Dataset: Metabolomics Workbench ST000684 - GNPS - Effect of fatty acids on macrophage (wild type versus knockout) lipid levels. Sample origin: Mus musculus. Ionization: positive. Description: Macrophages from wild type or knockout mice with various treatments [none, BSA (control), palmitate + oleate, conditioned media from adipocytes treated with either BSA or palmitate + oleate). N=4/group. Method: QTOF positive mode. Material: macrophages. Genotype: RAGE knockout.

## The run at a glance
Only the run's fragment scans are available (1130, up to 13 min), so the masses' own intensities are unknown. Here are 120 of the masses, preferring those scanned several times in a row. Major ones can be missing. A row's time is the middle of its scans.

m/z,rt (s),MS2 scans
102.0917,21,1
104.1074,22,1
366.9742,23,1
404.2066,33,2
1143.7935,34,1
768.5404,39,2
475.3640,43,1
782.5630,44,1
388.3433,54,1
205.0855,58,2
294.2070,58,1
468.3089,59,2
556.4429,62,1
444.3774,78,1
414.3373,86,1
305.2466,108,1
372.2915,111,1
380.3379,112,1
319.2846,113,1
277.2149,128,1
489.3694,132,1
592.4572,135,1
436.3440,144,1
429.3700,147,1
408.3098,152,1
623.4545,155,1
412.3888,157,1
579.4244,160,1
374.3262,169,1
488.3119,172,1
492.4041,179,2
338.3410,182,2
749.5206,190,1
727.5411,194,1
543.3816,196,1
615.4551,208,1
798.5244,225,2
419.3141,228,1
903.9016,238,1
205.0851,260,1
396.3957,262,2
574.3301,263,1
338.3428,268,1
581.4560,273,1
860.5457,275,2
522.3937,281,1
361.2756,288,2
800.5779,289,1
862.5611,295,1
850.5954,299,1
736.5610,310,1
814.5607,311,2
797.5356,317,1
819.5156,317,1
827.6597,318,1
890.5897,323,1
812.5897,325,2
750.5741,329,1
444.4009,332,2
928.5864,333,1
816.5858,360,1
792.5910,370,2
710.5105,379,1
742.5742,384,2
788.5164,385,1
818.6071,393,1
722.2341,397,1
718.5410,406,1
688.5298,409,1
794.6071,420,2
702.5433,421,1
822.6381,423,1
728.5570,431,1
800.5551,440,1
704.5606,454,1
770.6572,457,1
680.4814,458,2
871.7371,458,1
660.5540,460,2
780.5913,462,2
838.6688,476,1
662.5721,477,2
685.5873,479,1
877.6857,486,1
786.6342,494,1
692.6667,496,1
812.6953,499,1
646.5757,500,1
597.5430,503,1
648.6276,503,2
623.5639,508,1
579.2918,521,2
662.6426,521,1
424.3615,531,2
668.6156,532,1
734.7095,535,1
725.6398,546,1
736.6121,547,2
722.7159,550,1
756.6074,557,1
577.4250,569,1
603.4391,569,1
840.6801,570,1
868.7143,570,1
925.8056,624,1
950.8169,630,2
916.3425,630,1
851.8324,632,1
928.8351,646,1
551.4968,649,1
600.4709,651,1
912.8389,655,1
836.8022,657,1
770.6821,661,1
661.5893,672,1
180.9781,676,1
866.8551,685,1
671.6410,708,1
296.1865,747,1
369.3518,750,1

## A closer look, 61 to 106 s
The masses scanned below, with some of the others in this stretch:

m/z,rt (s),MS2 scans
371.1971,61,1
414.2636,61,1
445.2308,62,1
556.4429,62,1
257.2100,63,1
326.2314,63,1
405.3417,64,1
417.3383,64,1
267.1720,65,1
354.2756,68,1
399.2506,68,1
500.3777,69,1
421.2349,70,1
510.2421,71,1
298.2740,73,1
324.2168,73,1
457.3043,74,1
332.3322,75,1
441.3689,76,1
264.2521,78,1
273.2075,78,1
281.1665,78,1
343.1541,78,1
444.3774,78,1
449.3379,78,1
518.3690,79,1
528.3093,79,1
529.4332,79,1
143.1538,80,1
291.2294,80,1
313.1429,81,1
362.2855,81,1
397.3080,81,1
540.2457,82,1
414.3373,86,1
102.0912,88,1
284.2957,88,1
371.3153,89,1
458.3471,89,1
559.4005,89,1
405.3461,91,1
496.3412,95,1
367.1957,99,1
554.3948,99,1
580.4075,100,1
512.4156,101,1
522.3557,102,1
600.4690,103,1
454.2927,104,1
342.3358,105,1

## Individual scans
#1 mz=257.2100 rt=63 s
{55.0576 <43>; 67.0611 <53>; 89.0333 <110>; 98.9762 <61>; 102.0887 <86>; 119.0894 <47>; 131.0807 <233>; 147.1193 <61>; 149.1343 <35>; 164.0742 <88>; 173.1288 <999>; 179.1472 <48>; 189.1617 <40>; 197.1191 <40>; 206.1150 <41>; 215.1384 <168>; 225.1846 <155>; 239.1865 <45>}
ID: Losses from the precursor: CH4O to 225.1846.

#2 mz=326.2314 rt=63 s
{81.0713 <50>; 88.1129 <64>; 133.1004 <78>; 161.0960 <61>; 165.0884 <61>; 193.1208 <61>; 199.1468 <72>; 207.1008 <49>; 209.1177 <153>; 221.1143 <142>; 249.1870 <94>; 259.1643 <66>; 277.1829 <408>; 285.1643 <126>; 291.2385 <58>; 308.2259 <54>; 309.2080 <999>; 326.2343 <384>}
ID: Ion formula probably C18H32NO4+. The call may need more than this one scan.
Annotated peaks: 326.2343: C18H32NO4+ precursor | 309.2080: C18H29O4+ loss of NH3 | 209.1177: C12H17O3+ | 199.1468: C15H19+ | 193.1208: C12H17O2+ | 161.0960: C11H13O+ | 133.1004: C10H13+

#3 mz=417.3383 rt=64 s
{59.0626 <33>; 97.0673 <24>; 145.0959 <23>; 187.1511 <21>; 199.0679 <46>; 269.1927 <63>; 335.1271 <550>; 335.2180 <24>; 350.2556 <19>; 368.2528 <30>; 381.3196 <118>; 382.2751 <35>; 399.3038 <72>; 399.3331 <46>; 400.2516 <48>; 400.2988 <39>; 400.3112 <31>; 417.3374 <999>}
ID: Ion formula probably C27H45O3+. A better scan would help confirm this.

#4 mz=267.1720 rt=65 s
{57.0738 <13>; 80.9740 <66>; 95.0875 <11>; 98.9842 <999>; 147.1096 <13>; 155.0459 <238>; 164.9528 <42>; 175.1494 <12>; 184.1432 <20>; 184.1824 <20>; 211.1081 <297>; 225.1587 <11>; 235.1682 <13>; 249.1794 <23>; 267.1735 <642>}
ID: [M+H]+ of C12H27O4P: Tributyl phosphate, CCCCOP(=O)(OCCCC)OCCCC.
Possible structures for C12H27O4P [M+H]+ (probability): Tributyl phosphate, CCCCOP(=O)(OCCCC)OCCCC, p=0.92 | none of these, p=0.08
Annotated peaks: 267.1735: C12H28O4P+ precursor | 211.1081: C8H20O4P+ (*OP(=O)(OCCCC)OCCCC) | 155.0459: C4H12O4P+ | 98.9842: H4O4P+ | 80.9740: H2O3P+

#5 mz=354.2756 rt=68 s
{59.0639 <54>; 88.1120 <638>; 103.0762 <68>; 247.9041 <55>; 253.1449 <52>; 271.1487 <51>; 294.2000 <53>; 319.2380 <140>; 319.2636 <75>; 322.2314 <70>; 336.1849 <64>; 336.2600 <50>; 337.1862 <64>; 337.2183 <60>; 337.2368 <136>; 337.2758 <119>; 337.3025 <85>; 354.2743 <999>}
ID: Ranked ion formulas (unconfirmed): C19H36N3O3+, score 0.09. Losses from the precursor: H2O + NH3 to 319.2380. Small ions: 103.0762 C5H11O2+, 88.1120 C5H14N+.

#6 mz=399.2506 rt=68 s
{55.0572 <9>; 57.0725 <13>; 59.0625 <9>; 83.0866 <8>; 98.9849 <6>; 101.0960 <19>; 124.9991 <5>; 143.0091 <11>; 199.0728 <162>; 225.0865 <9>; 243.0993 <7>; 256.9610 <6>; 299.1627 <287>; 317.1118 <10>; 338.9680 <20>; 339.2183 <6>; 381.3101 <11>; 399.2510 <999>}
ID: Level 2: Tri(butoxyethyl)phosphate | C18H39O7P | [M+H]+ | CCCCOCCOP(=O)(OCCOCCCC)OCCOCCCC The isomer CCCCOC(C)OP(=O)(OC(C)OCCCC)OC(C)OCCCC fits about as well.
Annotated peaks: 399.2510: C18H40O7P+ precursor | 299.1627: C12H28O6P+ | 243.0993: C8H20O6P+ | 199.0728: C6H16O5P+ | 124.9991: C2H6O4P+ | 101.0960: C6H13O+ | 98.9849: H4O4P+ | 83.0866: C6H11+

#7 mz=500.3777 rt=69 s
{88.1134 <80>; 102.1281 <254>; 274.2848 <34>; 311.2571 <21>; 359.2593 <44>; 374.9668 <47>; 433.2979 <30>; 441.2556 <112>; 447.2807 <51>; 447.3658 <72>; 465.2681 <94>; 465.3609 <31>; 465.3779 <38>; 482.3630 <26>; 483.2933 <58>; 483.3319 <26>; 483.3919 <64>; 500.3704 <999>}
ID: Small ions: 102.1281 C6H16N+, 88.1134 C5H14N+.

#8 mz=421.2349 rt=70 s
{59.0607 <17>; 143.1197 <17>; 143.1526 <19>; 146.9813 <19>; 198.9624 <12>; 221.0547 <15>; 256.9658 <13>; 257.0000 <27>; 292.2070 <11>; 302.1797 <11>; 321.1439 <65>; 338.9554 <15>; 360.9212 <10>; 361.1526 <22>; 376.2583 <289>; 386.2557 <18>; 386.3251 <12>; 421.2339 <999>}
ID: Comes out with scan 6, and together they fit one molecule, C18H39O7P, as [M+H]+ there and [M+Na]+ here. That would make the ion C18H39NaO7P+.

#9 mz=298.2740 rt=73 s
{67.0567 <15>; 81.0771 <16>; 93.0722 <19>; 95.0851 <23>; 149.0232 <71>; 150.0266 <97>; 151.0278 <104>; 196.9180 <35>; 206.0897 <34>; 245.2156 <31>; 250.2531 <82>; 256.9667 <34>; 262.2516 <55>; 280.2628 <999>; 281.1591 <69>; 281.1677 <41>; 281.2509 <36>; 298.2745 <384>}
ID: Ion C18H36NO2+, likely [M+H]+ of C18H35NO2; structure open.
Annotated peaks: 298.2745: C18H36NO2+ precursor | 280.2628: C18H34NO+ loss of H2O | 262.2516: C18H32N+ loss of 2 H2O | 250.2531: C17H32N+ loss of CH4O2

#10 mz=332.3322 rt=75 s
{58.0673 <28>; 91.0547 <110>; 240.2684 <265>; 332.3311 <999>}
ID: [M]+ of C23H42N: Benzyl-dimethyl-tetradecylammonium, CCCCCCCCCCCCCC[N+](C)(C)Cc1ccccc1, or an isomer much like it. Likely class: Benzene and substituted derivatives.
Annotated peaks: 332.3311: C23H42N+ precursor | 240.2684: C16H34N+ loss of C7H8 | 91.0547: C7H7+

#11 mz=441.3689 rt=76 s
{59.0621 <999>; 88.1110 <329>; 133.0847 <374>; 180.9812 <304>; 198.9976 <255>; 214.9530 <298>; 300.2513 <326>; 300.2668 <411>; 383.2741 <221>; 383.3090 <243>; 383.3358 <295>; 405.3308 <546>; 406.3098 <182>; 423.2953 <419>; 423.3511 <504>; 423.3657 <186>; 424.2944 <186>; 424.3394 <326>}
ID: Small ions: 88.1110 C5H14N+.

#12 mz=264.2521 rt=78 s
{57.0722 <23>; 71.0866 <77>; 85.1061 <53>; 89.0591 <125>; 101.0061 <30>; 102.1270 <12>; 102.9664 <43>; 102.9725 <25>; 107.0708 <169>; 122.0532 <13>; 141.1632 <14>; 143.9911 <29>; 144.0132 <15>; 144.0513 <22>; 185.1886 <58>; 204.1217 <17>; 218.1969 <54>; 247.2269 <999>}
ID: Ion C14H34NO3+, likely [M+NH4]+ of C14H30O3; structure open.
Possible structures for C14H30O3 [M+NH4]+ (probability): 2-(2-decoxyethoxy)ethanol, CCCCCCCCCCOCCOCCO, p=0.42 | 2-[2-(8-methylnonoxy)ethoxy]ethanol, CC(C)CCCCCCCOCCOCCO, p=0.05 | 2-[2-(3-methylnonoxy)ethoxy]ethanol, CCCCCCC(C)CCOCCOCCO, p=0.04 | 2-[2-(7-methylnonoxy)ethoxy]ethanol, CCC(C)CCCCCCOCCOCCO, p=0.03 | none of these, p=0.46
Annotated peaks: 247.2269: C14H31O3+ loss of NH3 | 185.1886: C12H25O+ | 107.0708: C4H11O3+ | 71.0866: C5H11+

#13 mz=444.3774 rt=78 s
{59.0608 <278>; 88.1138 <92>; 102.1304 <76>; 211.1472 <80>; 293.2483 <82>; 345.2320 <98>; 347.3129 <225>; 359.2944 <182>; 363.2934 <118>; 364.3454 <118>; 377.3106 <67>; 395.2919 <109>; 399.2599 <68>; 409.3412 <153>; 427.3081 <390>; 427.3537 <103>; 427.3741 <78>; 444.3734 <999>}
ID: Losses from the precursor: H2O + NH3 to 409.3412. Small ions: 59.0608 C2H7N2+.

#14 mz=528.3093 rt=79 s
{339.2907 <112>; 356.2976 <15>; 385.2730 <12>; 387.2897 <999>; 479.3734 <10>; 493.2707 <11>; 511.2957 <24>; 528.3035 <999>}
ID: Fragments are those of a lysophosphatidylethanolamine. Mass fits LPE 22:5, C27H46NO7P, as [M+H]+.
Annotated peaks: 528.3035: C27H47NO7P+ precursor | 387.2897: C25H39O3+ | 339.2907: C21H39O3+

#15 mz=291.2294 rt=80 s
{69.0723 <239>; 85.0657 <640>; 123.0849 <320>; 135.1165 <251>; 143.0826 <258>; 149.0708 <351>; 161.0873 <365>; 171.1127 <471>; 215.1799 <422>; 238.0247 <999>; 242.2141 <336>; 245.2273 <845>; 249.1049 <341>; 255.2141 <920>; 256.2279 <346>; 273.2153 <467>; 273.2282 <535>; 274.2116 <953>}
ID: Small ions: 135.1165 C10H15+, 85.0657 C5H9O+.

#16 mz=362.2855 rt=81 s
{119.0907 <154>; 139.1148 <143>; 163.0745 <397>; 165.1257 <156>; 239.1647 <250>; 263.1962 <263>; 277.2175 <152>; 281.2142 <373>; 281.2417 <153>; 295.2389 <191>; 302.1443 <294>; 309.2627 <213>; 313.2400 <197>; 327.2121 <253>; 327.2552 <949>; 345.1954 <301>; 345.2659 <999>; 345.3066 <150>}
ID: No confident match or formula.

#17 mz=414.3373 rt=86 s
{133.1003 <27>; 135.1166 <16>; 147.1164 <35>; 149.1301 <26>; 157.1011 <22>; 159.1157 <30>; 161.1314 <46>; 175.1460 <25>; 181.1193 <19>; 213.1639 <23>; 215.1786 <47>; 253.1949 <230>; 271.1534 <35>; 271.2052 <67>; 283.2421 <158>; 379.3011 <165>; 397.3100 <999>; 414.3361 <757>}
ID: The ion is C27H44NO2+.
Annotated peaks: 414.3361: C27H44NO2+ precursor | 397.3100: C27H41O2+ loss of NH3 | 379.3011: C27H39O+ loss of H2O + NH3 | 283.2421: C21H31+ | 271.2052: C19H27O+ | 253.1949: C19H25+ | 215.1786: C16H23+ | 161.1314: C12H17+

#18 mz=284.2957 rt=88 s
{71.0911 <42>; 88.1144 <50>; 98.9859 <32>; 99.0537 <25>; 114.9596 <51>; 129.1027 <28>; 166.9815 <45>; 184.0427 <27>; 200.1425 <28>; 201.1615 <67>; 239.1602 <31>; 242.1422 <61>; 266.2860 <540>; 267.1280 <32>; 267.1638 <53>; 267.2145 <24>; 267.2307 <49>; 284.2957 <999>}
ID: Ion C18H38NO+, likely [M+H]+ of C18H37NO; structure open.
Annotated peaks: 284.2957: C18H38NO+ precursor | 266.2860: C18H36N+ loss of H2O

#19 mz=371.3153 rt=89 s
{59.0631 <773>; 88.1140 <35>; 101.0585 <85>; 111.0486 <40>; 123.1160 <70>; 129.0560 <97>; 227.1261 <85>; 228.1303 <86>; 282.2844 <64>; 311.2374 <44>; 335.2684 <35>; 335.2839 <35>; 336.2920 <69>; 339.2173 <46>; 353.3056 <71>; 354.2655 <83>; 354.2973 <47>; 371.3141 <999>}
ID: Ion formula probably C22H43O4+. The call may need more than this one scan.

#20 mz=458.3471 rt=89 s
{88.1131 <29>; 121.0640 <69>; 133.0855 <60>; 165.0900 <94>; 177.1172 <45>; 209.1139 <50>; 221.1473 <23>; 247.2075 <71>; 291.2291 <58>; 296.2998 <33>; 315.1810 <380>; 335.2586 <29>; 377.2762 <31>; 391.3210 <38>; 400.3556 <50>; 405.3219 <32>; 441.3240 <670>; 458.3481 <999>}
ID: Ion C25H48NO6+, likely [M+NH4]+ of C25H44O6; structure open.
Possible structures for C25H44O6 [M+NH4]+ (probability): CCCCCCC(C)(C)c1ccc(OCCOCCOCCOCCOCCO)cc1, p=0.50 | CCCCCCCCCc1ccc(OCCOCCOCCOCCOCCO)cc1, p=0.06 | CCC(C)CCC(CC)c1ccc(OCCOCCOCCOCCOCCO)cc1, p=0.04 | CCCCCC(C)(CC)c1ccc(OCCOCCOCCOCCOCCO)cc1, p=0.04 | none of these, p=0.36
Annotated peaks: 458.3481: C25H48NO6+ precursor | 441.3240: C25H45O6+ loss of NH3 | 405.3219: C22H45O6+ loss of C3H3N | 315.1810: C16H27O6+ | 247.2075: C17H27O+ | 165.0900: C10H13O2+ | 121.0640: C8H9O+

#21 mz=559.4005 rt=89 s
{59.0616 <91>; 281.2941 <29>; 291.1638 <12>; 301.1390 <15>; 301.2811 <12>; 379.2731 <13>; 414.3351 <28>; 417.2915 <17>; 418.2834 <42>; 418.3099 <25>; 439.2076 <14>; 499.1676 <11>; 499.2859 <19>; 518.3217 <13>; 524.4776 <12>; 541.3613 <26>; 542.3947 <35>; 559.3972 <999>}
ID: Small ions: 59.0616 C2H7N2+.

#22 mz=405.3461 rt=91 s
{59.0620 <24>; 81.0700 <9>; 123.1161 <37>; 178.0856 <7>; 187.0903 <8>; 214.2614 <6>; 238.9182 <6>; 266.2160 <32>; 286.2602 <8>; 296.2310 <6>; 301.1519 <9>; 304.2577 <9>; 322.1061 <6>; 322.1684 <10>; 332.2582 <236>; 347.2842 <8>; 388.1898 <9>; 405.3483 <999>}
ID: Ion formula probably C25H45N2O2+. A better scan would help confirm this.
Annotated peaks: 405.3483: C25H45N2O2+ precursor | 332.2582: C21H34NO2+ loss of C4H11N | 123.1161: C9H15+

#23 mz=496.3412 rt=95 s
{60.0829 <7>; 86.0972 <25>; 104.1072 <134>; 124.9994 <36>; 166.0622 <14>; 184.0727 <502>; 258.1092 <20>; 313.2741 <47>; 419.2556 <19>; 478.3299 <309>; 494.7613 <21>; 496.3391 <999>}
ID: [M+H]+ of LPC 16:0, C24H50NO7P (rule-based lipid annotation).
Annotated peaks: 496.3391: C24H51NO7P+ precursor | 478.3299: C24H49NO6P+ loss of H2O | 313.2741: C19H37O3+ | 258.1092: C8H21NO6P+ | 184.0727: C5H15NO4P+ | 124.9994: C2H6O4P+ | 104.1072: C5H14NO+ | 86.0972: C5H12N+

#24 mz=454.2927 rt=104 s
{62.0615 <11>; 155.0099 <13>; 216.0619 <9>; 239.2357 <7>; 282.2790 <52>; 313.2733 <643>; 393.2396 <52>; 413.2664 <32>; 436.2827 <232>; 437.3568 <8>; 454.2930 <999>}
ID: [M+H]+ of LPE 16:0, C21H44NO7P (rule-based lipid annotation).
Annotated peaks: 454.2930: C21H45NO7P+ precursor | 436.2827: C21H43NO6P+ loss of H2O | 413.2664: C19H42O7P+ loss of C2H3N | 393.2396: C19H38O6P+ loss of C2H7NO | 313.2733: C19H37O3+ | 282.2790: C18H36NO+

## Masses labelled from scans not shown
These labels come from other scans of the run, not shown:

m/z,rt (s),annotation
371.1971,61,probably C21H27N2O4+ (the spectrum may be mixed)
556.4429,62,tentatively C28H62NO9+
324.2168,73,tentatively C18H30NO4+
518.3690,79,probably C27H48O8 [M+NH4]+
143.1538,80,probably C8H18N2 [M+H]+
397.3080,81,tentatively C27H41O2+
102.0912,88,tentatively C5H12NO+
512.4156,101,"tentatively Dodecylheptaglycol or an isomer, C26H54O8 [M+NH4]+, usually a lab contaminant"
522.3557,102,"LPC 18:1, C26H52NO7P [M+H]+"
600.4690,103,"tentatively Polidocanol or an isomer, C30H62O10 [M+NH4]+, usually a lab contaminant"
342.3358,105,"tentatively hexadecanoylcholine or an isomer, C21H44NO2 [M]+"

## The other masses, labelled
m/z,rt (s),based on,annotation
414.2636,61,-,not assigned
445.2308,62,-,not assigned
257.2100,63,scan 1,not assigned
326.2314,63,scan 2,tentatively C18H32NO4+
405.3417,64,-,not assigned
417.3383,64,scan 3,tentatively C27H45O3+
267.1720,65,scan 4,"Tributyl phosphate, C12H27O4P [M+H]+, usually a lab contaminant"
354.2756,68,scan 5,not assigned
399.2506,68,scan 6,"putatively Tri(butoxyethyl)phosphate or an isomer, C18H39O7P [M+H]+, usually a lab contaminant"
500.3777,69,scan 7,not assigned
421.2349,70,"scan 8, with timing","probably [M+Na]+ of the molecule that gives 399.2506 (putatively Tri(butoxyethyl)phosphate or an isomer), usually a lab contaminant"
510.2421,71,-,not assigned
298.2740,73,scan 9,probably C18H35NO2 [M+H]+
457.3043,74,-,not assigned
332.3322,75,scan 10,"Benzyl-dimethyl-tetradecylammonium or an isomer, C23H42N [M]+, usually a lab contaminant"
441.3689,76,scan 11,not assigned
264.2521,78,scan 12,probably C14H30O3 [M+NH4]+
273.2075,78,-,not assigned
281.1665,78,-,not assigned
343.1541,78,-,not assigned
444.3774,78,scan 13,not assigned
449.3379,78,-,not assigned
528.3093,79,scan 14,"LPE 22:5, C27H46NO7P [M+H]+"
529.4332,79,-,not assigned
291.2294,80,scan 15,not assigned
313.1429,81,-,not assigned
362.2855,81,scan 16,not assigned
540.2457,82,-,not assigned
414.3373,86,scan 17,C27H44NO2+
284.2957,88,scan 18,probably C18H37NO [M+H]+
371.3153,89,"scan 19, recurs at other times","tentatively C22H43O4+ (perhaps background, or a peak's tail)"
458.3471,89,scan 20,probably C25H44O6 [M+NH4]+
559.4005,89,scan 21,not assigned
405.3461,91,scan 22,tentatively C25H45N2O2+
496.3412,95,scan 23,"LPC 16:0, C24H50NO7P [M+H]+"
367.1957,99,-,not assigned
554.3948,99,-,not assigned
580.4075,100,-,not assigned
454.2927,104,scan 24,"LPE 16:0, C21H44NO7P [M+H]+"

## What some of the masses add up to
- At 68 s, 2 masses probably come from one molecule, putatively Tri(butoxyethyl)phosphate or an isomer (C18H39O7P), usually a lab contaminant: 399.2506 [M+H]+ and 421.2349 [M+Na]+.